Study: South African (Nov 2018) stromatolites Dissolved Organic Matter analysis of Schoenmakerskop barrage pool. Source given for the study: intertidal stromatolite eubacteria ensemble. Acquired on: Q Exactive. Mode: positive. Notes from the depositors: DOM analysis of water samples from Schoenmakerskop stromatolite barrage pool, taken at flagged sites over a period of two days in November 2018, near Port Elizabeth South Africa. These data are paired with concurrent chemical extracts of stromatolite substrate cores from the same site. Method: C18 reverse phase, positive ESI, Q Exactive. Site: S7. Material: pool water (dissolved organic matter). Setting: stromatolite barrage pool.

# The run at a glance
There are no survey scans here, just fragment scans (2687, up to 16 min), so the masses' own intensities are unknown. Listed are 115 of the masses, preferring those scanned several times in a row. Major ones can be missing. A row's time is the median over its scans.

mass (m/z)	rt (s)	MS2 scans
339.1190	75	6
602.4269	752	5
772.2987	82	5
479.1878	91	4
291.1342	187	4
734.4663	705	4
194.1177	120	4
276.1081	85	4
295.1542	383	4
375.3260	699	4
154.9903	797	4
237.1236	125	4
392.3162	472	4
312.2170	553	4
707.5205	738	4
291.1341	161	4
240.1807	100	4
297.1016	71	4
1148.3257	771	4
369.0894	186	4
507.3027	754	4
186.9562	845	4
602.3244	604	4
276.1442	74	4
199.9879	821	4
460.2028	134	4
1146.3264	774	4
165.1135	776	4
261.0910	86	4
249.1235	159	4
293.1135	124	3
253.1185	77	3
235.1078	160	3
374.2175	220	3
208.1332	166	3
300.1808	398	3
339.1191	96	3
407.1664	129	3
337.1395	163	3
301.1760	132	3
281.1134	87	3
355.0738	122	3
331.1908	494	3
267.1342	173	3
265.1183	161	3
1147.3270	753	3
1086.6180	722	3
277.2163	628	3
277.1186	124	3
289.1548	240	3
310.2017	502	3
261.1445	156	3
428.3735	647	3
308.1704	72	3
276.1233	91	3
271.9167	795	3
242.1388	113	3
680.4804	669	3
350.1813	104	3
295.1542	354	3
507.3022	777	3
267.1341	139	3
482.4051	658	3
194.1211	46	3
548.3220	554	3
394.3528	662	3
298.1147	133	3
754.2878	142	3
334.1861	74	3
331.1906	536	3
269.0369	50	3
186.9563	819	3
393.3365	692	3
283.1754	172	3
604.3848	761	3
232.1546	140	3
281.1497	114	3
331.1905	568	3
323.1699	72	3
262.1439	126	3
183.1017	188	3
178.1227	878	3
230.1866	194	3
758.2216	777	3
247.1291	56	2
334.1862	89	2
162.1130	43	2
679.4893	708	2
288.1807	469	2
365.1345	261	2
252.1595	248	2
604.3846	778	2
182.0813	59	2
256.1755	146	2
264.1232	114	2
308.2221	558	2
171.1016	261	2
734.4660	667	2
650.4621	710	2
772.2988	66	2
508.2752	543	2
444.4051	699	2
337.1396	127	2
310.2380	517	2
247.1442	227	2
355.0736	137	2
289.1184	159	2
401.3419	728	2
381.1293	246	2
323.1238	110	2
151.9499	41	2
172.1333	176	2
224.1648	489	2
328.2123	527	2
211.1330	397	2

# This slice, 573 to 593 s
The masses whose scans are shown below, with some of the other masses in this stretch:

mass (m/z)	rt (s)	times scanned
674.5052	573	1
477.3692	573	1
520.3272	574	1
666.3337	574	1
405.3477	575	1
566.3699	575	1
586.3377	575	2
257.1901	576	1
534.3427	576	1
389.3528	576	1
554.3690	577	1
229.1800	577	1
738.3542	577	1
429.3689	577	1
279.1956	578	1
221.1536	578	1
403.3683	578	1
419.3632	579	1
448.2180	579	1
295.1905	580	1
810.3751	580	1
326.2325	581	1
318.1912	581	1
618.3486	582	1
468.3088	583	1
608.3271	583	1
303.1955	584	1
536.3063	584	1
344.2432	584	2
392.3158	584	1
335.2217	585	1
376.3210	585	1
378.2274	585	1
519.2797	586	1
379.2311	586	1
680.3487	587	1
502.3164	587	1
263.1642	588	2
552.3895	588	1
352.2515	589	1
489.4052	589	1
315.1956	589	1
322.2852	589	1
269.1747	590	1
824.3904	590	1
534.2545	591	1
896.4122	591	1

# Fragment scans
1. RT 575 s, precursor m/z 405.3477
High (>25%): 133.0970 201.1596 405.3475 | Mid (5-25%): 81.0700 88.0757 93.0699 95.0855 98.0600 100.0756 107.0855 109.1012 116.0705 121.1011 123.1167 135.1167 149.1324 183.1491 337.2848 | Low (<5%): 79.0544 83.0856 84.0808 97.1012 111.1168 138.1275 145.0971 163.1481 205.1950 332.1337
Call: Ranked ion formulas (unconfirmed): C25H45N2O2+ 0.78. Top candidate: [M+H]+ of C25H44N2O2. If C25H45N2O2+: fragments: 337.2848 C20H37N2O2+, 201.1596 C10H21N2O2+, 183.1491 C10H19N2O+, 149.1324 C11H17+, 135.1167 C10H15+, 123.1167 C9H15+, 116.0705 C5H10NO2+, 109.1012 C8H13+, 107.0855 C8H11+, 100.0756 C5H10NO+, 98.0600 C5H8NO+, 95.0855 C7H11+, 93.0699 C7H9+, 88.0757 C4H10NO+, 84.0808 C5H10N+, 81.0700 C6H9+.

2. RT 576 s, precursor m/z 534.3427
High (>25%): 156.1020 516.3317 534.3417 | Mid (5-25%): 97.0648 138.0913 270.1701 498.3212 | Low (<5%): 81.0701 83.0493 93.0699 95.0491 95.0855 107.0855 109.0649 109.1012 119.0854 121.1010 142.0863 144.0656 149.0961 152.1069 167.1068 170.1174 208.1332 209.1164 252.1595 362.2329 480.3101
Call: The ion is C30H48NO7+. (p = 0.98).
Peak formulas, by exact mass:
- m/z 83.0493 C5H7O+
- m/z 97.0648 C6H9O+
- m/z 138.0913 C8H12NO+
- m/z 149.0961 C10H13O+
- m/z 156.1020 C8H14NO2+
- m/z 170.1174 C9H16NO2+
- m/z 252.1595 C14H22NO3+
- m/z 270.1701 C14H24NO4+
- m/z 498.3212 C30H44NO5+ (loss of 2 H2O)
- m/z 516.3317 C30H46NO6+ (loss of H2O)
- m/z 534.3417 C30H48NO7+ (precursor)

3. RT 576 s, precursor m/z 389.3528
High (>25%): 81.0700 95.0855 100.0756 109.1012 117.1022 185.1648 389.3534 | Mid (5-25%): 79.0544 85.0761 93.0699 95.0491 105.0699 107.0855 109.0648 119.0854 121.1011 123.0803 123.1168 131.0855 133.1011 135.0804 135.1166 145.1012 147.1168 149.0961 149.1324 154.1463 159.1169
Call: The ion is C25H45N2O+. (p = 0.91). Likely class: Prenol lipids.
Peak formulas, by exact mass:
- m/z 79.0544 C6H7+
- m/z 81.0700 C6H9+
- m/z 85.0761 C4H9N2+
- m/z 93.0699 C7H9+
- m/z 95.0491 C6H7O+
- m/z 95.0855 C7H11+
- m/z 100.0756 C5H10NO+
- m/z 105.0699 C8H9+
- m/z 107.0855 C8H11+
- m/z 109.0648 C7H9O+
- m/z 109.1012 C8H13+
- m/z 117.1022 C5H13N2O+
- m/z 119.0854 C9H11+
- m/z 123.1168 C9H15+
- m/z 131.0855 C10H11+
- m/z 135.1166 C10H15+
- m/z 147.1168 C11H15+
- m/z 149.0961 C10H13O+
- m/z 149.1324 C11H17+
- m/z 159.1169 C12H15+
- m/z 185.1648 C10H21N2O+
- m/z 389.3534 C25H45N2O+ (precursor)

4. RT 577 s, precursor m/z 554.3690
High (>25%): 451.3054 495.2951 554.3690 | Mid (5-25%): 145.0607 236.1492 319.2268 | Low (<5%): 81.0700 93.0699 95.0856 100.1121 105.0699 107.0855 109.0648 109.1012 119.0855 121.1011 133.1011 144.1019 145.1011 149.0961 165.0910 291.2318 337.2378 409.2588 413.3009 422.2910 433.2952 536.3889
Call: Ranked ion formulas (unconfirmed): C30H52NO8+ 0.85. If C30H52NO8+: fragment formulas: 495.2951 C27H43O8+, 451.3054 C26H43O6+, 319.2268 C20H31O3+, 236.1492 C10H22NO5+, 100.1121 C6H14N+. Mass differences fit C3H9N to 495.2951.

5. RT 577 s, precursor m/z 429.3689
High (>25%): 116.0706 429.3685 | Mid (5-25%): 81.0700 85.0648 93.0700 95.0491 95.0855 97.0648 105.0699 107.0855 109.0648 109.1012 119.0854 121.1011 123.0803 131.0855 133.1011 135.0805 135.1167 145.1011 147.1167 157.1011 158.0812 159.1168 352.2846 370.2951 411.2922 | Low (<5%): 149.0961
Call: The ion is C24H49N2O4+. A better scan would help confirm this. (p = 0.93).
Peak formulas, by exact mass:
- m/z 81.0700 C6H9+
- m/z 85.0648 C5H9O+
- m/z 93.0700 C7H9+
- m/z 95.0491 C6H7O+
- m/z 95.0855 C7H11+
- m/z 97.0648 C6H9O+
- m/z 105.0699 C8H9+
- m/z 107.0855 C8H11+
- m/z 109.0648 C7H9O+
- m/z 109.1012 C8H13+
- m/z 116.0706 C5H10NO2+
- m/z 119.0854 C9H11+
- m/z 131.0855 C10H11+
- m/z 135.1167 C10H15+
- m/z 147.1167 C11H15+
- m/z 149.0961 C10H13O+
- m/z 157.1011 C12H13+
- m/z 158.0812 C7H12NO3+
- m/z 159.1168 C12H15+
- m/z 352.2846 C21H38NO3+
- m/z 370.2951 C21H40NO4+ (loss of C3H9N)
- m/z 429.3685 C24H49N2O4+ (precursor)

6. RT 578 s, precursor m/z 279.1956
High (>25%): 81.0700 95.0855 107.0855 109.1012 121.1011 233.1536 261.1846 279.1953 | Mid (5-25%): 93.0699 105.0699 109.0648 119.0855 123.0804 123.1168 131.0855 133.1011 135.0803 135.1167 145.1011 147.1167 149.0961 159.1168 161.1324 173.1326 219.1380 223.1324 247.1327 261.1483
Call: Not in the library, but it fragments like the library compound (CC1=C(CCC(C)CC(=O)O)C2(C)CCCC(C)(C)C2C(=O)C1) offset by -42.0470 = -C3H6. Formula C17H26O3, [M+H]+. The formula is firmer than the structure.
Peak formulas, by exact mass:
- m/z 81.0700 C6H9+ (loss of C11H18O3)
- m/z 93.0699 C7H9+ (loss of C10H18O3)
- m/z 95.0855 C7H11+ (loss of C10H16O3)
- m/z 105.0699 C8H9+ (loss of C9H18O3)
- m/z 107.0855 C8H11+ (loss of C9H16O3)
- m/z 109.0648 C7H9O+ (loss of C10H18O2)
- m/z 109.1012 C8H13+ (loss of C9H14O3)
- m/z 119.0855 C9H11+ (loss of C8H16O3)
- m/z 123.1168 C9H15+ (loss of C8H12O3)
- m/z 131.0855 C10H11+ (loss of C7H16O3)
- m/z 135.1167 C10H15+ (loss of C7H12O3)
- m/z 147.1167 C11H15+ (loss of C6H12O3)
- m/z 149.0961 C10H13O+ (loss of C7H14O2)
- m/z 159.1168 C12H15+ (loss of C5H12O3)
- m/z 161.1324 C12H17+ (loss of C5H10O3)
- m/z 173.1326 C13H17+ (loss of C4H10O3)
- m/z 261.1846 C17H25O2+ (loss of H2O)
- m/z 279.1953 C17H27O3+ (precursor)

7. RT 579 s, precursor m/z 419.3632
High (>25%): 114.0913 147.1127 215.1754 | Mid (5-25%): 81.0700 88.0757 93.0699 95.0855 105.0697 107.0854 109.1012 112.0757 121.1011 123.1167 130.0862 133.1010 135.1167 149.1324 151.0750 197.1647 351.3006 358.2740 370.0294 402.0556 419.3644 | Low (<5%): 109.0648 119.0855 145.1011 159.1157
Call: C26H47N2O2+; most likely C26H46N2O2 as [M+H]+. No structure assigned. (p = 0.85).
Peak formulas, by exact mass:
- m/z 81.0700 C6H9+
- m/z 88.0757 C4H10NO+
- m/z 93.0699 C7H9+
- m/z 95.0855 C7H11+
- m/z 105.0697 C8H9+
- m/z 107.0854 C8H11+
- m/z 109.0648 C7H9O+
- m/z 109.1012 C8H13+
- m/z 112.0757 C6H10NO+
- m/z 114.0913 C6H12NO+
- m/z 119.0855 C9H11+
- m/z 123.1167 C9H15+
- m/z 130.0862 C6H12NO2+
- m/z 135.1167 C10H15+
- m/z 147.1127 C6H15N2O2+
- m/z 149.1324 C11H17+
- m/z 151.0750 C9H11O2+
- m/z 197.1647 C11H21N2O+
- m/z 215.1754 C11H23N2O2+
- m/z 351.3006 C21H39N2O2+ (loss of C5H8)
- m/z 419.3644 C26H47N2O2+ (precursor)

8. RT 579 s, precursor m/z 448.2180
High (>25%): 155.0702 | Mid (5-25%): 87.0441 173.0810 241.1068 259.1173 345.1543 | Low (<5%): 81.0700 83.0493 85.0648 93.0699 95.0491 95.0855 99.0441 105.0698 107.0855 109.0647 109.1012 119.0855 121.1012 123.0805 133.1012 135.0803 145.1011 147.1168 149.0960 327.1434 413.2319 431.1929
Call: [M+NH4]+ of C20H30O10; best candidate, uncertain: CC1CC(=O)OC(C)CC(=O)OC(C)CC(=O)OC(C)CC(=O)OC(C)CC(=O)O1. (p = 0.63).
Candidates for C20H30O10 [M+NH4]+, with the chance of each:
- CC1CC(=O)OC(C)CC(=O)OC(C)CC(=O)OC(C)CC(=O)OC(C)CC(=O)O1 (0.63)
- CCC1OC(=O)C(CC)OC(=O)C(CC)OC(=O)C(CC)OC(=O)C(CC)OC1=O (0.03)
- something else (0.34)
Peak formulas, by exact mass:
- m/z 87.0441 C4H7O2+
- m/z 155.0702 C8H11O3+
- m/z 173.0810 C8H13O4+
- m/z 241.1068 C12H17O5+
- m/z 259.1173 C12H19O6+ (loss of C8H15NO4)
- m/z 345.1543 C16H25O8+ (loss of C4H9NO2)

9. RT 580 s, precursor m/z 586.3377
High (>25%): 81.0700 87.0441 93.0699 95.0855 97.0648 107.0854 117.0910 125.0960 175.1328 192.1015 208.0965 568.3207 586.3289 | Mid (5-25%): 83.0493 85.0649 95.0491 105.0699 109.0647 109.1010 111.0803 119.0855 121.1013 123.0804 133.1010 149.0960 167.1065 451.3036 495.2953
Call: Ranked ion formulas (unconfirmed): C33H48NO8+ 0.81. If C33H48NO8+: assigned ions: 495.2953 C27H43O8+, 208.0965 C11H14NO3+, 192.1015 C11H14NO2+, 175.1328 C9H19O3+, 167.1065 C10H15O2+, 149.0960 C10H13O+, 125.0960 C8H13O+, 119.0855 C9H11+, 117.0910 C6H13O2+, 111.0803 C7H11O+, 109.1010 C8H13+, 109.0647 C7H9O+, 107.0854 C8H11+, 105.0699 C8H9+, 97.0648 C6H9O+, 95.0855 C7H11+, 95.0491 C6H7O+, 93.0699 C7H9+, 87.0441 C4H7O2+, 85.0649 C5H9O+, 83.0493 C5H7O+, 81.0700 C6H9+.

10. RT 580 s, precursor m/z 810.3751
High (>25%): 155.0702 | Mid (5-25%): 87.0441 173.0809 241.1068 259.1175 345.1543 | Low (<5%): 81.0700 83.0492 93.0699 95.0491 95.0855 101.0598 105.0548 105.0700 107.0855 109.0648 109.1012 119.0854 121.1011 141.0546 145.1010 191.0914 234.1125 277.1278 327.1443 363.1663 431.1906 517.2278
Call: Likely CC(O)CC(=O)OC(C)CC(=O)OC(C)CC(=O)OC(C)CC(=O)OC(C)CC(=O)OC(C)CC(=O)OC(C)CC(=O)OC(C)CC(=O)OC(C)CC(=O)O (C36H56O19, [M+NH4]+). (p = 0.75). Likely class: Carboxylic acids and derivatives.
Candidates for C36H56O19 [M+NH4]+, with the chance of each:
- CC(O)CC(=O)OC(C)CC(=O)OC(C)CC(=O)OC(C)CC(=O)OC(C)CC(=O)OC(C)CC(=O)OC(C)CC(=O)OC(C)CC(=O)OC(C)CC(=O)O (0.75)
- something else (0.25)
Peak formulas, by exact mass:
- m/z 83.0492 C5H7O+
- m/z 87.0441 C4H7O2+
- m/z 155.0702 C8H11O3+
- m/z 173.0809 C8H13O4+
- m/z 241.1068 C12H17O5+
- m/z 259.1175 C12H19O6+
- m/z 345.1543 C16H25O8+
- m/z 431.1906 C20H31O10+

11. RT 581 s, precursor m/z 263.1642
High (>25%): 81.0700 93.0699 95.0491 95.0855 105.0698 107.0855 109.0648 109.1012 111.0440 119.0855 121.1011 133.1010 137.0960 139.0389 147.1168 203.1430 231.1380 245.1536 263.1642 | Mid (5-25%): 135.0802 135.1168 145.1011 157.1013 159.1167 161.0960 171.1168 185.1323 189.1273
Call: Level 3: related to the [M+H-H2O]+ ion of Walleminone, C=C1CC(O)C(O)C(C)C(=O)CC2C1CC2(C)C, with +CO (+27.9949 Da). That gives C16H23O3+. The formula is firmer than the structure.
Peak formulas, by exact mass:
- m/z 81.0700 C6H9+ (loss of C10H14O3)
- m/z 93.0699 C7H9+ (loss of C9H14O3)
- m/z 95.0491 C6H7O+ (loss of C10H16O2)
- m/z 95.0855 C7H11+ (loss of C9H12O3)
- m/z 105.0698 C8H9+ (loss of C8H14O3)
- m/z 107.0855 C8H11+ (loss of C8H12O3)
- m/z 109.0648 C7H9O+ (loss of C9H14O2)
- m/z 109.1012 C8H13+ (loss of C8H10O3)
- m/z 111.0440 C6H7O2+ (loss of C10H16O)
- m/z 119.0855 C9H11+ (loss of C7H12O3)
- m/z 135.1168 C10H15+ (loss of C6H8O3)
- m/z 137.0960 C9H13O+ (loss of C7H10O2)
- m/z 147.1168 C11H15+ (loss of C5H8O3)
- m/z 157.1013 C12H13+ (loss of C4H10O3)
- m/z 159.1167 C12H15+ (loss of C4H8O3)
- m/z 161.0960 C11H13O+ (loss of C5H10O2)
- m/z 171.1168 C13H15+ (loss of C3H8O3)
- m/z 189.1273 C13H17O+ (loss of C3H6O2)
- m/z 203.1430 C14H19O+ (loss of C2H4O2)
- m/z 245.1536 C16H21O2+ (loss of H2O)
- m/z 263.1642 C16H23O3+ (precursor)

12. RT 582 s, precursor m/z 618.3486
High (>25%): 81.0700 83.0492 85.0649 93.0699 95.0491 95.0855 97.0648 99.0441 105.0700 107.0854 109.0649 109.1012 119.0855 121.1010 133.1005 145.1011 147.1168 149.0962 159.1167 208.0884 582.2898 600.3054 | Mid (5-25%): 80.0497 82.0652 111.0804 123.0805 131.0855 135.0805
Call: Small ions: 159.1167 C12H15+, 149.0962 C10H13O+, 147.1168 C11H15+, 131.0855 C10H11+, 119.0855 C9H11+, 111.0804 C7H11O+, 109.1012 C8H13+, 109.0649 C7H9O+, 107.0854 C8H11+, 105.0700 C8H9+, 99.0441 C5H7O2+, 97.0648 C6H9O+, 95.0855 C7H11+, 95.0491 C6H7O+, 93.0699 C7H9+, 85.0649 C5H9O+, 83.0492 C5H7O+, 82.0652 C5H8N+, 81.0700 C6H9+, 80.0497 C5H6N+.

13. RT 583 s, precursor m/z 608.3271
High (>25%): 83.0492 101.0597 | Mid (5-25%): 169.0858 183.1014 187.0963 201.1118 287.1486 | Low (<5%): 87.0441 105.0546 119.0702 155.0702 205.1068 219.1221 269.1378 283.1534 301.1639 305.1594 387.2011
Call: C28H50NO13+; most likely C28H46O13 as [M+NH4]+. No structure assigned. (p = 0.99). Likely class: Carboxylic acids and derivatives.
Peak formulas, by exact mass:
- m/z 83.0492 C5H7O+
- m/z 87.0441 C4H7O2+
- m/z 101.0597 C5H9O2+
- m/z 169.0858 C9H13O3+
- m/z 183.1014 C10H15O3+
- m/z 187.0963 C9H15O4+
- m/z 201.1118 C10H17O4+
- m/z 287.1486 C14H23O6+

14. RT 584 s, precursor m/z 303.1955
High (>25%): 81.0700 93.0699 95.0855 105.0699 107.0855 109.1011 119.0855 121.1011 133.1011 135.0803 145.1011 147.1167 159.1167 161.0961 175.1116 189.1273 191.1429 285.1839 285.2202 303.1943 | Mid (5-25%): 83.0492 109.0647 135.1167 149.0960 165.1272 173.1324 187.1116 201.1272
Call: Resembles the [M+H]+ spectrum of Eremofortin B (CC(C)=C1CC2(C)C(=CC1=O)C1OC1C(O)C2C, m/z 249.1485); the precursor differs by +C4H6. That gives C19H26O3 ([M+H]+). Treat the relationship as a lead only.
Peak formulas, by exact mass:
- m/z 81.0700 C6H9+
- m/z 93.0699 C7H9+
- m/z 95.0855 C7H11+
- m/z 105.0699 C8H9+ (loss of C11H18O3)
- m/z 107.0855 C8H11+ (loss of C11H16O3)
- m/z 109.0647 C7H9O+ (loss of C12H18O2)
- m/z 119.0855 C9H11+ (loss of C10H16O3)
- m/z 135.1167 C10H15+ (loss of C9H12O3)
- m/z 147.1167 C11H15+ (loss of C8H12O3)
- m/z 149.0960 C10H13O+ (loss of C9H14O2)
- m/z 159.1167 C12H15+ (loss of C7H12O3)
- m/z 161.0961 C11H13O+ (loss of C8H14O2)
- m/z 173.1324 C13H17+ (loss of C6H10O3)
- m/z 175.1116 C12H15O+ (loss of C7H12O2)
- m/z 187.1116 C13H15O+ (loss of C6H12O2)
- m/z 189.1273 C13H17O+ (loss of C6H10O2)
- m/z 191.1429 C13H19O+ (loss of C6H8O2)
- m/z 201.1272 C14H17O+ (loss of C5H10O2)
- m/z 303.1943 C19H27O3+ (precursor)

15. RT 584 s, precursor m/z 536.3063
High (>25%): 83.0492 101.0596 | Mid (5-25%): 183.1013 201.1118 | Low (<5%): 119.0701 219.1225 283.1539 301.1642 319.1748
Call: C25H46NO11+; most likely C25H42O11 as [M+NH4]+. No structure assigned. (p = 0.94).
Peak formulas, by exact mass:
- m/z 83.0492 C5H7O+
- m/z 101.0596 C5H9O2+
- m/z 183.1013 C10H15O3+
- m/z 201.1118 C10H17O4+
- m/z 301.1642 C15H25O6+

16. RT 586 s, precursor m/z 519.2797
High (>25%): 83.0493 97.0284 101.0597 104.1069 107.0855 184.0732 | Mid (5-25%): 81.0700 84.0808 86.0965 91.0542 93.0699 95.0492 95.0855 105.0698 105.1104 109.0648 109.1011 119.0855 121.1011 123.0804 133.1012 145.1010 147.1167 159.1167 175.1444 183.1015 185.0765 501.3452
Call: Small ions: 159.1167 C12H15+, 147.1167 C11H15+, 119.0855 C9H11+, 109.1011 C8H13+, 109.0648 C7H9O+, 107.0855 C8H11+, 105.0698 C8H9+, 104.1069 C5H14NO+, 101.0597 C5H9O2+, 97.0284 C5H5O2+, 95.0855 C7H11+, 95.0492 C6H7O+, 93.0699 C7H9+, 91.0542 C7H7+, 86.0965 C5H12N+, 84.0808 C5H10N+, 83.0493 C5H7O+, 81.0700 C6H9+.

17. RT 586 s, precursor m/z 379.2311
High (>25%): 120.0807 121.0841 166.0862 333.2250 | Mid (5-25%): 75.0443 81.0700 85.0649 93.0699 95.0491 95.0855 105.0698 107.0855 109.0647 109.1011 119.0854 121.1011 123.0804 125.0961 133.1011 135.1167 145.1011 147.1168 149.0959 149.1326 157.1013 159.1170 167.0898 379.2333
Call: Best ion formula, uncertain: C21H32NO5+. The selected precursor is its M+1 isotope peak. (p = 0.63)

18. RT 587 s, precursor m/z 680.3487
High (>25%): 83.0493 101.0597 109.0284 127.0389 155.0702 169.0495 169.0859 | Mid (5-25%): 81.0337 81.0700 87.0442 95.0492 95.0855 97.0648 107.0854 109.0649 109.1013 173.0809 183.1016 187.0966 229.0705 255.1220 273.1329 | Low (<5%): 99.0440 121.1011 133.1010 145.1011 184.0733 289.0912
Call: C31H54NO15+; most likely C31H50O15 as [M+NH4]+. No structure assigned. (p = 0.85).
Peak formulas, by exact mass:
- m/z 81.0337 C5H5O+
- m/z 81.0700 C6H9+
- m/z 83.0493 C5H7O+
- m/z 87.0442 C4H7O2+
- m/z 95.0492 C6H7O+
- m/z 95.0855 C7H11+
- m/z 97.0648 C6H9O+
- m/z 99.0440 C5H7O2+
- m/z 101.0597 C5H9O2+
- m/z 107.0854 C8H11+
- m/z 109.0284 C6H5O2+
- m/z 109.0649 C7H9O+
- m/z 109.1013 C8H13+
- m/z 127.0389 C6H7O3+
- m/z 155.0702 C8H11O3+
- m/z 169.0495 C8H9O4+
- m/z 169.0859 C9H13O3+
- m/z 173.0809 C8H13O4+
- m/z 183.1016 C10H15O3+
- m/z 187.0966 C9H15O4+
- m/z 229.0705 C10H13O6+
- m/z 255.1220 C13H19O5+
- m/z 273.1329 C13H21O6+
- m/z 289.0912 C12H17O8+

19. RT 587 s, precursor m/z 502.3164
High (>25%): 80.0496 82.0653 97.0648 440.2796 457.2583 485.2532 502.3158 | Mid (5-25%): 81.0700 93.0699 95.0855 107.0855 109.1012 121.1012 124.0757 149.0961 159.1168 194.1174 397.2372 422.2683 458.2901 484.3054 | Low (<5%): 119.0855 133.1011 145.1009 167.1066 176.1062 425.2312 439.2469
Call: The ion is C29H44NO6+. A better scan would help confirm this. (p = 0.93).
Peak formulas, by exact mass:
- m/z 80.0496 C5H6N+
- m/z 81.0700 C6H9+
- m/z 82.0653 C5H8N+
- m/z 93.0699 C7H9+
- m/z 95.0855 C7H11+
- m/z 97.0648 C6H9O+
- m/z 107.0855 C8H11+
- m/z 109.1012 C8H13+
- m/z 119.0855 C9H11+
- m/z 124.0757 C7H10NO+
- m/z 149.0961 C10H13O+
- m/z 159.1168 C12H15+
- m/z 167.1066 C10H15O2+
- m/z 176.1062 C11H14NO+
- m/z 194.1174 C11H16NO2+
- m/z 397.2372 C25H33O4+ (loss of C4H11NO2)
- m/z 422.2683 C27H36NO3+
- m/z 425.2312 C26H33O5+
- m/z 439.2469 C27H35O5+
- m/z 440.2796 C27H38NO4+ (loss of C2H6O2)
- m/z 457.2583 C27H37O6+ (loss of C2H7N)
- m/z 458.2901 C27H40NO5+ (loss of C2H4O)
- m/z 484.3054 C29H42NO5+ (loss of H2O)
- m/z 502.3158 C29H44NO6+ (precursor)

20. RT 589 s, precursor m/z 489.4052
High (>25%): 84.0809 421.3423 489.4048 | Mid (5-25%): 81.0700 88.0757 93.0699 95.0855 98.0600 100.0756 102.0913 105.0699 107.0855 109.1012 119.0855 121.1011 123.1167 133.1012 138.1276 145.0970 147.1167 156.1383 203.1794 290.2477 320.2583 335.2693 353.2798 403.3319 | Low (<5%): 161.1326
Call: Best ion formula, uncertain: C30H53N2O3+. (p = 0.64).
Peak formulas, by exact mass:
- m/z 81.0700 C6H9+
- m/z 84.0809 C5H10N+
- m/z 88.0757 C4H10NO+
- m/z 93.0699 C7H9+
- m/z 95.0855 C7H11+
- m/z 98.0600 C5H8NO+
- m/z 100.0756 C5H10NO+
- m/z 102.0913 C5H12NO+
- m/z 105.0699 C8H9+
- m/z 107.0855 C8H11+
- m/z 109.1012 C8H13+
- m/z 119.0855 C9H11+
- m/z 123.1167 C9H15+
- m/z 138.1276 C9H16N+
- m/z 147.1167 C11H15+
- m/z 156.1383 C9H18NO+
- m/z 161.1326 C12H17+
- m/z 203.1794 C15H23+
- m/z 290.2477 C19H32NO+ (loss of C11H21NO2)
- m/z 320.2583 C20H34NO2+ (loss of C10H19NO)
- m/z 335.2693 C20H35N2O2+ (loss of C10H18O)
- m/z 353.2798 C20H37N2O3+ (loss of C10H16)
- m/z 403.3319 C25H43N2O2+ (loss of C5H10O)
- m/z 421.3423 C25H45N2O3+ (loss of C5H8)
- m/z 489.4048 C30H53N2O3+ (precursor)

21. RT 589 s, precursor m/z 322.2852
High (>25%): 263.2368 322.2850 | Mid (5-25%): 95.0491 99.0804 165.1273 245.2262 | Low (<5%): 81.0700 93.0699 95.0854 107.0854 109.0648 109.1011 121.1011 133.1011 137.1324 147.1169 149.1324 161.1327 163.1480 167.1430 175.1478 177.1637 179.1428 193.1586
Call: The ion is C19H36N3O+. (p = 0.95).
Peak formulas, by exact mass:
- m/z 95.0491 C6H7O+
- m/z 99.0804 C6H11O+
- m/z 137.1324 C10H17+ (loss of C9H19N3O)
- m/z 165.1273 C11H17O+ (loss of C8H19N3)
- m/z 245.2262 C18H29+ (loss of CH7N3O)
- m/z 263.2368 C18H31O+ (loss of CH5N3)
- m/z 322.2850 C19H36N3O+ (precursor)

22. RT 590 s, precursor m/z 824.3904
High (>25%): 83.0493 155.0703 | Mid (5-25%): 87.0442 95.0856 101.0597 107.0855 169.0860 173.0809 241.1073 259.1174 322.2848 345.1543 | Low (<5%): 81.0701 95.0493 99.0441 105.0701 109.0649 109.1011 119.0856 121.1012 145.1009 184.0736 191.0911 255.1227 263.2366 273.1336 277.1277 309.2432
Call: C37H62NO19+; most likely C37H58O19 as [M+NH4]+. No structure assigned. (p = 0.79).
Candidates for C37H58O19 [M+NH4]+, with the chance of each:
- COC(=O)CC(C)OC(=O)CC(C)OC(=O)CC(C)OC(=O)CC(C)OC(=O)CC(C)OC(=O)CC(C)OC(=O)CC(C)OC(=O)CC(C)OC(=O)CC(C)O (in silico) (0.11)
- something else (0.89)
Peak formulas, by exact mass:
- m/z 81.0701 C6H9+
- m/z 83.0493 C5H7O+
- m/z 87.0442 C4H7O2+
- m/z 95.0493 C6H7O+
- m/z 95.0856 C7H11+
- m/z 101.0597 C5H9O2+
- m/z 107.0855 C8H11+
- m/z 155.0703 C8H11O3+
- m/z 169.0860 C9H13O3+
- m/z 173.0809 C8H13O4+
- m/z 241.1073 C12H17O5+
- m/z 255.1227 C13H19O5+
- m/z 259.1174 C12H19O6+
- m/z 263.2366 C18H31O+
- m/z 345.1543 C16H25O8+

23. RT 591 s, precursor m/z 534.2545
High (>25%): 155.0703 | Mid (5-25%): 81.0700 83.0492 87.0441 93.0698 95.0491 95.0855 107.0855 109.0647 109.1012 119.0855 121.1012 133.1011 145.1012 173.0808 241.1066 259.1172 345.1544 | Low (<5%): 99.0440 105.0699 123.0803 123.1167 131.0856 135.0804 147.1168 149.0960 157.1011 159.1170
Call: C24H40NO12+; most likely C24H36O12 as [M+NH4]+. No structure assigned. A better scan would help confirm this. (p = 0.90).
Candidates for C24H36O12 [M+NH4]+, with the chance of each:
- CC1CC(=O)OC(C)CC(=O)OC(C)CC(=O)OC(C)CC(=O)OC(C)CC(=O)OC(C)CC(=O)O1 (0.30)
- something else (0.70)
Peak formulas, by exact mass:
- m/z 81.0700 C6H9+
- m/z 83.0492 C5H7O+
- m/z 87.0441 C4H7O2+
- m/z 93.0698 C7H9+
- m/z 95.0491 C6H7O+
- m/z 95.0855 C7H11+
- m/z 99.0440 C5H7O2+
- m/z 105.0699 C8H9+
- m/z 107.0855 C8H11+
- m/z 109.0647 C7H9O+
- m/z 109.1012 C8H13+
- m/z 119.0855 C9H11+
- m/z 123.1167 C9H15+
- m/z 149.0960 C10H13O+
- m/z 155.0703 C8H11O3+
- m/z 159.1170 C12H15+
- m/z 173.0808 C8H13O4+
- m/z 241.1066 C12H17O5+
- m/z 259.1172 C12H19O6+
- m/z 345.1544 C16H25O8+ (loss of C8H15NO4)

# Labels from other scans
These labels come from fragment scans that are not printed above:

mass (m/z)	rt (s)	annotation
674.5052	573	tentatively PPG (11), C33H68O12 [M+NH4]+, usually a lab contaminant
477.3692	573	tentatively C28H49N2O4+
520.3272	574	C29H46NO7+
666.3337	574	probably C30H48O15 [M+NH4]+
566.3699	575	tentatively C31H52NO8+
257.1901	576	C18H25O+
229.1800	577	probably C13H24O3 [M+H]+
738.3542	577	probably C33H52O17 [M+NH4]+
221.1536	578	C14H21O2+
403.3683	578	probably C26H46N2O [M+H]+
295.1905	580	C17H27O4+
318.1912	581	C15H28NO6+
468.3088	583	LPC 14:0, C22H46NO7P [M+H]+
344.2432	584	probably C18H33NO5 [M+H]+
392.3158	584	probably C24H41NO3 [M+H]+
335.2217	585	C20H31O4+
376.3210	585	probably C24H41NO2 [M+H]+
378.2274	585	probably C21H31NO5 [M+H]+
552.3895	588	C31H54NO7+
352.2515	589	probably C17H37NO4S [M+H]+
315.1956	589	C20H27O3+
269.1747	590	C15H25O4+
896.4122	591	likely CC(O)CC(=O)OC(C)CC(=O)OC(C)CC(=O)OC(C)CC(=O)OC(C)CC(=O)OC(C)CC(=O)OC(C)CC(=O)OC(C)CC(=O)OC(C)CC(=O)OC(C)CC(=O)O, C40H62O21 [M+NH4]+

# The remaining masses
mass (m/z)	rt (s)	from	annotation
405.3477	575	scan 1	unknown
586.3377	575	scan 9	unknown
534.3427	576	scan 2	C30H48NO7+
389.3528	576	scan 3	C25H45N2O+
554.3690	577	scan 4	unknown
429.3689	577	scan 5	probably C24H49N2O4+
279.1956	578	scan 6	probably C17H26O3 [M+H]+
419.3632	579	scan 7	probably C26H46N2O2 [M+H]+
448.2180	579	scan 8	tentatively CC1CC(=O)OC(C)CC(=O)OC(C)CC(=O)OC(C)CC(=O)OC(C)CC(=O)O1, C20H30O10 [M+NH4]+, usually a lab contaminant
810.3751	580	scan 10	likely CC(O)CC(=O)OC(C)CC(=O)OC(C)CC(=O)OC(C)CC(=O)OC(C)CC(=O)OC(C)CC(=O)OC(C)CC(=O)OC(C)CC(=O)OC(C)CC(=O)O, C36H56O19 [M+NH4]+, usually a lab contaminant
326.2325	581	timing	probably [M+H-H2O]+ of the molecule that gives 344.2432 (C18H33NO5)
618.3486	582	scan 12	unknown
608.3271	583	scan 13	probably C28H46O13 [M+NH4]+
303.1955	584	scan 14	probably C19H26O3 [M+H]+
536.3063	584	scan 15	probably C25H42O11 [M+NH4]+
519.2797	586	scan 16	unknown
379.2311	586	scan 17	perhaps an isotope peak of C21H32NO5+
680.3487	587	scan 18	probably C31H50O15 [M+NH4]+
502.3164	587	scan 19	probably C29H44NO6+
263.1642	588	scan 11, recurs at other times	C16H23O3+ (perhaps background, or a peak's tail)
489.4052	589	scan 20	tentatively C30H53N2O3+
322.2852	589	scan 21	C19H36N3O+
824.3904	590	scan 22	probably C37H58O19 [M+NH4]+
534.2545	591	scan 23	probably C24H36O12 [M+NH4]+

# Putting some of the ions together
- At 584 s, 2 masses probably come from one molecule, C18H33NO5: 344.2432 [M+H]+ and 326.2325 [M+H-H2O]+.